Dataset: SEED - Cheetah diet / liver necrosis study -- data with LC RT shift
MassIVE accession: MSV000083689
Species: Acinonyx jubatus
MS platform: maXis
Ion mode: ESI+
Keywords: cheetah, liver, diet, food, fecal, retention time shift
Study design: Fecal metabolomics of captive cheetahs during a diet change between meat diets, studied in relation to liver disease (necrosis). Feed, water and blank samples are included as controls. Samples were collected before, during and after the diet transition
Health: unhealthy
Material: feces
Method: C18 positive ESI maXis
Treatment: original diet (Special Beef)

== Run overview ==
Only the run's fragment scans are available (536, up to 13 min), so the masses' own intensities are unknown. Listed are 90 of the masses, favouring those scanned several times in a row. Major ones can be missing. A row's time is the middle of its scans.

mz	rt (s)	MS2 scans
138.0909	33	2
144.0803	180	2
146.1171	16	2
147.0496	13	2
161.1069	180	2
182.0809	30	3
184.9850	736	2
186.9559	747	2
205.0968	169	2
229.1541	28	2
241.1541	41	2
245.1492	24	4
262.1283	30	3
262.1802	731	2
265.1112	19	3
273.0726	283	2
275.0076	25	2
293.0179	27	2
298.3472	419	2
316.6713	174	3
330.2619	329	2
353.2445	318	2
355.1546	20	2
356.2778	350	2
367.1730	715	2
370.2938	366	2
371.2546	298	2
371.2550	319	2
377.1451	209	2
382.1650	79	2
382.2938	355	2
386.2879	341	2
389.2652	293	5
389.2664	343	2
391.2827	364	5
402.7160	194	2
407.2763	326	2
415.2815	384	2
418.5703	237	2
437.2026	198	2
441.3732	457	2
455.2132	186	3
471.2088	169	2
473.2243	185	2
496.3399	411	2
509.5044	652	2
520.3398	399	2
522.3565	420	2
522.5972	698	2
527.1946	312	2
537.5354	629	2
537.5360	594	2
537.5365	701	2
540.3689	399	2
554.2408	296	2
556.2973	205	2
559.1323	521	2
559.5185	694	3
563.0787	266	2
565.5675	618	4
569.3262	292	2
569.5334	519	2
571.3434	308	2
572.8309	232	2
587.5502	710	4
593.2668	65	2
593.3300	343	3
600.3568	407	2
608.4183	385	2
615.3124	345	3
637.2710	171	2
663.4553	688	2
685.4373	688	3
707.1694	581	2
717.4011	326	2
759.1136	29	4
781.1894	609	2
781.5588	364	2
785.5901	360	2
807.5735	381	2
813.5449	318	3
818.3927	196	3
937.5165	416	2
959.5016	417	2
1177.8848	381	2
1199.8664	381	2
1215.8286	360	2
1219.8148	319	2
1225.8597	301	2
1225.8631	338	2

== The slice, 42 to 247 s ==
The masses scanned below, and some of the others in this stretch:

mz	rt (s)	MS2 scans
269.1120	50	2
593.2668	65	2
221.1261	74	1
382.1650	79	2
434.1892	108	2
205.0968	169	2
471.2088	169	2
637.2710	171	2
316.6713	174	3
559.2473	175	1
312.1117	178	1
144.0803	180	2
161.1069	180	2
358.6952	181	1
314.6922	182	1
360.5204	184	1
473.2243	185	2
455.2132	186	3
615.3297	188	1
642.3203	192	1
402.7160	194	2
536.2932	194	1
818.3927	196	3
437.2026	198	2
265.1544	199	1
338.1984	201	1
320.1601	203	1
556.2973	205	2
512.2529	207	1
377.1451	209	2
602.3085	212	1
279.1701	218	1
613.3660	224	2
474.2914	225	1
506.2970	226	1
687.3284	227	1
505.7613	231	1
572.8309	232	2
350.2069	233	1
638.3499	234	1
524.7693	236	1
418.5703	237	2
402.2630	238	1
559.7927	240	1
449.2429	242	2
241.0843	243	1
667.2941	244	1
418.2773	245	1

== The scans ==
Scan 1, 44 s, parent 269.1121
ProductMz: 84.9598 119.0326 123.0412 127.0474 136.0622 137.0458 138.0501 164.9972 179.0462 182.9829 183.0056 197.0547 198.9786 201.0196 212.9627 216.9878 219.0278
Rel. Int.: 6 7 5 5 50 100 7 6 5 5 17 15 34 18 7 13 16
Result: Likely formula C12H16N2O5 ([M+H]+, ion C12H17N2O5+). This scan alone may not settle the call. (p = 0.70).
Chance of each structure for C12H16N2O5 [M+H]+:
  Tyrosyl-Serine, NC(Cc1ccc(O)cc1)C(=O)NC(CO)C(=O)O (12%)
  Ser-Tyr, NC(CO)C(=O)NC(Cc1ccc(O)cc1)C(=O)O (11%)
  something else (77%)
Peak formulas, by exact mass:
  197.0547 C8H9N2O4+
  179.0462 C8H7N2O3+
  123.0412 C2H7N2O4+
  119.0326 C4H7O4+

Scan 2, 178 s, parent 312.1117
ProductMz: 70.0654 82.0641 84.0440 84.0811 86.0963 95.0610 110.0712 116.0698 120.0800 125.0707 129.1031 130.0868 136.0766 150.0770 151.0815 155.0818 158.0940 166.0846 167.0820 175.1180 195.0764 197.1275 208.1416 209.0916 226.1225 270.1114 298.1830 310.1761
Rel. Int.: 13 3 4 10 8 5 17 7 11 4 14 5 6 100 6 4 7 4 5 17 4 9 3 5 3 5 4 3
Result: Small ions: 116.0698 C5H10NO2+, 86.0963 C5H12N+, 84.0811 C5H10N+, 70.0654 C4H8N+. No confident formula. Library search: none.

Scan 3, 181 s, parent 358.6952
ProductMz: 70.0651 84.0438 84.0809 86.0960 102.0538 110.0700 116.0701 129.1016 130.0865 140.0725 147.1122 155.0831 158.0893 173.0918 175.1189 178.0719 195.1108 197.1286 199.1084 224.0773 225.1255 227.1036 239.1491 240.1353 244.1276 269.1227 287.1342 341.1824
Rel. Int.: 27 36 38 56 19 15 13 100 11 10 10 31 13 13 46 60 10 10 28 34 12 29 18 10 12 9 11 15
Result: Small ions: 116.0701 C5H10NO2+, 102.0538 C4H8NO2+, 86.0960 C5H12N+, 84.0809 C5H10N+, 70.0651 C4H8N+. No confident formula. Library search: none.

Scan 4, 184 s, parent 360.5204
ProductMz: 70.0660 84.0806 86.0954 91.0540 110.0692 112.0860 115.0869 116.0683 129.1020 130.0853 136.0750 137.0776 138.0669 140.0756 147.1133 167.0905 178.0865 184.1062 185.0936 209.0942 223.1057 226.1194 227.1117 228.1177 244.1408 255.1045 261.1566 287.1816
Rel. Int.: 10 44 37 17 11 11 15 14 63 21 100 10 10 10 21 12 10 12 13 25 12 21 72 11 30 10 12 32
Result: Small ions: 116.0683 C5H10NO2+, 115.0869 C5H11N2O+, 86.0954 C5H12N+, 84.0806 C5H10N+, 70.0660 C4H8N+. No confident formula. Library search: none.

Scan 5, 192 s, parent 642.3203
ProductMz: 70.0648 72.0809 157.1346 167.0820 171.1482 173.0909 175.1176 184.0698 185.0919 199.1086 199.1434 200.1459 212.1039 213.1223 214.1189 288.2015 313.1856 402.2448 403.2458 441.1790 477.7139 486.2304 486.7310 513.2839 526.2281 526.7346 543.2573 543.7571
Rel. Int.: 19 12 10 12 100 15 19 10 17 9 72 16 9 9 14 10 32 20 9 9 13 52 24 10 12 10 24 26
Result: Small ions: 157.1346 C8H17N2O+, 72.0809 C4H10N+, 70.0648 C4H8N+. No confident formula. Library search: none.

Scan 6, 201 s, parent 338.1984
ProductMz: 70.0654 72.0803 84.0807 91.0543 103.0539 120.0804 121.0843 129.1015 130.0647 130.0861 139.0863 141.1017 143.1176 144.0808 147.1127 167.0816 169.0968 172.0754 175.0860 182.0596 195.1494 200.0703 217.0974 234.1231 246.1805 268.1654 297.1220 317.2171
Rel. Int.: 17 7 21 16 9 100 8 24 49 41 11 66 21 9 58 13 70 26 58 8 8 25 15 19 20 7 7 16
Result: Small ions: 84.0807 C5H10N+, 72.0803 C4H10N+, 70.0654 C4H8N+. No confident formula. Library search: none.

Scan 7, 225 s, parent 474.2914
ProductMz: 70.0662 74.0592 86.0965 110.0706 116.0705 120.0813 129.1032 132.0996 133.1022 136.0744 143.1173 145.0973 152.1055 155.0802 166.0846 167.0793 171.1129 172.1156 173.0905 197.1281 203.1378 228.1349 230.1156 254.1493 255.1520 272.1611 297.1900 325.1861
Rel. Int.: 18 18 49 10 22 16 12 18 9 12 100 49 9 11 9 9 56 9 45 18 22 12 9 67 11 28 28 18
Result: Likely formula C21H39N5O7 ([M+H]+, ion C21H40N5O7+). (p = 0.87). Likely class: Carboxylic acids and derivatives.
Peak formulas, by exact mass:
  272.1611 C12H22N3O4+
  254.1493 C12H20N3O3+
  230.1156 C14H16NO2+
  203.1378 C9H19N2O3+
  197.1281 C10H17N2O2+
  173.0905 C7H13N2O3+
  171.1129 C8H15N2O2+
  166.0846 C9H12NO2+
  155.0802 C7H11N2O2+
  152.1055 C9H14NO+
  145.0973 C6H13N2O2+
  143.1173 C7H15N2O+
  136.0744 C8H10NO+
  129.1032 C6H13N2O+
  120.0813 C8H10N+
  116.0705 C5H10NO2+
  110.0706 C5H8N3+
  86.0965 C5H12N+
  74.0592 C3H8NO+
  70.0662 C4H8N+

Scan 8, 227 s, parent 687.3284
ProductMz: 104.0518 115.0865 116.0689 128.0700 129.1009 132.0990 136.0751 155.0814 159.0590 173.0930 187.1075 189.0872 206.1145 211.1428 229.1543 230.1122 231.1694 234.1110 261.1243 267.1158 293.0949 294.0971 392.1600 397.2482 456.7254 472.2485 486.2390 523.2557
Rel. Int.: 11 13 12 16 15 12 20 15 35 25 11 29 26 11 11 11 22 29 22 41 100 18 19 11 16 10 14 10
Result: Small ions: 116.0689 C5H10NO2+, 115.0865 C5H11N2O+. No confident formula. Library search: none.

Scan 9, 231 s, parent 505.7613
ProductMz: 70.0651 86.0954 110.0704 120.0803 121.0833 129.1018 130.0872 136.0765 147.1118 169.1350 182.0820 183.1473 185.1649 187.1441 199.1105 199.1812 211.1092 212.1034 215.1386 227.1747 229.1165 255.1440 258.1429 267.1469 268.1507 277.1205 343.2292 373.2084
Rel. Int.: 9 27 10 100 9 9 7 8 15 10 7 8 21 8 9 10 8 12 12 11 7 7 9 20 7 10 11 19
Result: Small ions: 86.0954 C5H12N+, 70.0651 C4H8N+. No confident formula. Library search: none.

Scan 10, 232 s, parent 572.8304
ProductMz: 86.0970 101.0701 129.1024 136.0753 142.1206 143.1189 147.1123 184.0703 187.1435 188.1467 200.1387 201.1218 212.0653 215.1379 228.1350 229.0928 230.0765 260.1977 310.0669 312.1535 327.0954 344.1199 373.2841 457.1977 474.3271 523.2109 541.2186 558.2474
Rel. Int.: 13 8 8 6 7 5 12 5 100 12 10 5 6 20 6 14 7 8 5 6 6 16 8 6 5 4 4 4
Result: Small ions: 143.1189 C7H15N2O+, 101.0701 C4H9N2O+, 86.0970 C5H12N+. No confident formula. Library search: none.

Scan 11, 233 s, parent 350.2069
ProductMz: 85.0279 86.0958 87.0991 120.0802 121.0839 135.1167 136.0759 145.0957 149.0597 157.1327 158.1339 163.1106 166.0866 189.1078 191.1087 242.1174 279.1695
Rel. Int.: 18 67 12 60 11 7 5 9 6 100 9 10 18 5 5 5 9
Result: [M+H]+ of C18H27N3O4; a weak lead is Ile-Ala-Phe, CCC(C)C(N)C(=O)NC(C)C(=O)NC(Cc1ccccc1)C(=O)O or something close to it. (p = 0.65). Likely class: Polypeptides.
Peak formulas, by exact mass:
  279.1695 C15H23N2O3+
  242.1174 C15H16NO2+
  166.0866 C9H12NO2+
  163.1106 C11H15O+
  157.1327 C8H17N2O+
  149.0597 C9H9O2+
  145.0957 C6H13N2O2+
  136.0759 C8H10NO+
  135.1167 C10H15+
  120.0802 C8H10N+
  86.0958 C5H12N+
  85.0279 C4H5O2+

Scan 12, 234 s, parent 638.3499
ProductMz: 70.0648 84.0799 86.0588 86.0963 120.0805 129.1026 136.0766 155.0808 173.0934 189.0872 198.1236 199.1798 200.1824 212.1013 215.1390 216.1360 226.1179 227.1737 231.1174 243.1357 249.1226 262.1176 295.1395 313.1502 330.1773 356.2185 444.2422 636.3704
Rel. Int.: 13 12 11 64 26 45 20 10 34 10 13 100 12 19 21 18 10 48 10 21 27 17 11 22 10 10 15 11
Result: Small ions: 86.0963 C5H12N+, 86.0588 C4H8NO+, 84.0799 C5H10N+, 70.0648 C4H8N+. No confident formula. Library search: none.

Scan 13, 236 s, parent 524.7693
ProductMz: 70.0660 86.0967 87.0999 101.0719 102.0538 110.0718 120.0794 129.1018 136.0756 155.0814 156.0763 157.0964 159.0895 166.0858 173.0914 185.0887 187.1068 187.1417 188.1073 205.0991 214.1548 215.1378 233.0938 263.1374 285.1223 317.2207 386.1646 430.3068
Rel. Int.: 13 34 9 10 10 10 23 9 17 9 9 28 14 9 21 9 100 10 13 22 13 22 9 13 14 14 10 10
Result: Small ions: 102.0538 C4H8NO2+, 101.0719 C4H9N2O+, 86.0967 C5H12N+, 70.0660 C4H8N+. No confident formula. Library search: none.

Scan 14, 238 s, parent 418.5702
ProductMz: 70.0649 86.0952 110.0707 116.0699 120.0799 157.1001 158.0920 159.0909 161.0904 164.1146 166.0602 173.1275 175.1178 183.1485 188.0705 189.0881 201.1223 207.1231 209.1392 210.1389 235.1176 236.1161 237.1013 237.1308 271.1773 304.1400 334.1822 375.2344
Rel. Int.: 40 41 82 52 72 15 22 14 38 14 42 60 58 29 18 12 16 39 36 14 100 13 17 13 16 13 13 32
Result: Small ions: 116.0699 C5H10NO2+, 86.0952 C5H12N+, 70.0649 C4H8N+. No confident formula. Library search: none.

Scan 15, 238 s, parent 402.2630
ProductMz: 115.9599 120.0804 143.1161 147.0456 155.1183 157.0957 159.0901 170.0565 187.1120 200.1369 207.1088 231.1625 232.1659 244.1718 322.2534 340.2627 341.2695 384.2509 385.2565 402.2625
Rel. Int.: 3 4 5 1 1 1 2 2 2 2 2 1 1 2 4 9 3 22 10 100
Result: Likely formula C24H35NO4 ([M+H]+, ion C24H36NO4+). (p = 0.83).
Peak formulas, by exact mass:
  402.2625 precursor
  384.2509 C24H34NO3+
  340.2627 C23H34NO+
  322.2534 C23H32N+
  187.1120 C13H15O+
  120.0804 C8H10N+

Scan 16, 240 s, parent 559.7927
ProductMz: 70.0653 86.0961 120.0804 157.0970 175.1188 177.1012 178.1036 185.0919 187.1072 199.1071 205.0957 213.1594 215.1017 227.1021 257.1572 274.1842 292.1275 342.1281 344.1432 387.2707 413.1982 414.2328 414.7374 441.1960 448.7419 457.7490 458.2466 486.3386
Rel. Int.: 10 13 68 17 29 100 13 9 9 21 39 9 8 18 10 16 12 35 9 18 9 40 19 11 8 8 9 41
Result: Small ions: 86.0961 C5H12N+, 70.0653 C4H8N+. No confident formula. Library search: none.

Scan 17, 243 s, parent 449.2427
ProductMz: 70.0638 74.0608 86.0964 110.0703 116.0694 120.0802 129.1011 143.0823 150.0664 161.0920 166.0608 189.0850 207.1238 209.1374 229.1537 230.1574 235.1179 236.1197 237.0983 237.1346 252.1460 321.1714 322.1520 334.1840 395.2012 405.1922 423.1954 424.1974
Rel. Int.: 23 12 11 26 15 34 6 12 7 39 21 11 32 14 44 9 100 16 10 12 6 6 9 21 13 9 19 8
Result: Likely magnesium adduct ion: MgC17H37N4O8+. (p = 0.81)

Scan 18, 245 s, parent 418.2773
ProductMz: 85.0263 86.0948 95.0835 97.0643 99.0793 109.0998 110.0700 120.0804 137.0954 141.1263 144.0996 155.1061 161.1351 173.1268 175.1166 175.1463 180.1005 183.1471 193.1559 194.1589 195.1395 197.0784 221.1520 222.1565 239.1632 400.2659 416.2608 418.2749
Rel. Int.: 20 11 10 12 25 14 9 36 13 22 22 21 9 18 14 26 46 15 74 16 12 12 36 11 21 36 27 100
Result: Likely formula C21H39NO7 ([M+H]+, ion C21H40NO7+). This scan alone may not settle the call. (p = 0.74).
Peak formulas, by exact mass:
  418.2749 precursor
  400.2659 C21H38NO6+
  239.1632 C14H23O3+
  221.1520 C14H21O2+
  197.0784 C10H13O4+
  193.1559 C13H21O+
  180.1005 C10H14NO2+
  175.1463 C13H19+
  155.1061 C9H15O2+
  144.0996 C7H14NO2+
  141.1263 C9H17O+
  137.0954 C9H13O+
  120.0804 C8H10N+
  109.0998 C8H13+
  99.0793 C6H11O+
  97.0643 C6H9O+
  95.0835 C7H11+
  86.0948 C5H12N+
  85.0263 C4H5O2+

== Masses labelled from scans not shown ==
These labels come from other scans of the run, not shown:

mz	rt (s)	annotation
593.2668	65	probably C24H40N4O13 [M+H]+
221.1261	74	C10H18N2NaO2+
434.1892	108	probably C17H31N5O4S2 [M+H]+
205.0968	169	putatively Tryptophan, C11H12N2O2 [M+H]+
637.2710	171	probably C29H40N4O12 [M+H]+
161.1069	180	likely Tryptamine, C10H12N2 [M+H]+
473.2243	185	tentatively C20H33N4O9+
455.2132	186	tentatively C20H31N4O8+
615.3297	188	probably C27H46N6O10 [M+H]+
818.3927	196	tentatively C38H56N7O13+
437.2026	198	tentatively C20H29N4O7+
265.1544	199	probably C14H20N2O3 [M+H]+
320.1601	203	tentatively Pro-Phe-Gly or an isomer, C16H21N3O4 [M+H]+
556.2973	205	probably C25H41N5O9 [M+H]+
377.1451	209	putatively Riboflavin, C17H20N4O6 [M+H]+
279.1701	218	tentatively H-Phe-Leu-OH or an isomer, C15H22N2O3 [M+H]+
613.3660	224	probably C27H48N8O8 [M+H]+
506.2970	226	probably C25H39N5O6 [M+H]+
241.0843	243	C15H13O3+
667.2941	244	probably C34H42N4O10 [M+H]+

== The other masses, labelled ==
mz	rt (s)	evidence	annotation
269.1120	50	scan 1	probably C12H16N2O5 [M+H]+
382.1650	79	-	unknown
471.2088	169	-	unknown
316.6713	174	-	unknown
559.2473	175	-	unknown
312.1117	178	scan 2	unknown
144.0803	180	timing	probably [M+H-NH3]+ of the molecule that gives 161.1069 (likely Tryptamine)
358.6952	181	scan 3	unknown
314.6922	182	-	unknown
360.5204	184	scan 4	unknown
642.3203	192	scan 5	unknown
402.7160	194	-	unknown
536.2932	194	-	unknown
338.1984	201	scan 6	unknown
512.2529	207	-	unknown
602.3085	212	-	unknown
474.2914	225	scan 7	probably C21H39N5O7 [M+H]+
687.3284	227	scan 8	unknown
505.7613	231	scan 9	unknown
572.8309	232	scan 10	unknown
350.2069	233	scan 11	tentatively Ile-Ala-Phe or an isomer, C18H27N3O4 [M+H]+
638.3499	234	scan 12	unknown
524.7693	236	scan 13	unknown
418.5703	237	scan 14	unknown
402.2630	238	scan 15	probably C24H35NO4 [M+H]+
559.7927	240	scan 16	unknown
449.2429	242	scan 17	probably a magnesium adduct ion
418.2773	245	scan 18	probably C21H39NO7 [M+H]+

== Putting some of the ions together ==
- At 180 s, 2 masses probably come from one molecule, likely Tryptamine (C10H12N2): 161.1069 [M+H]+ and 144.0803 [M+H-NH3]+.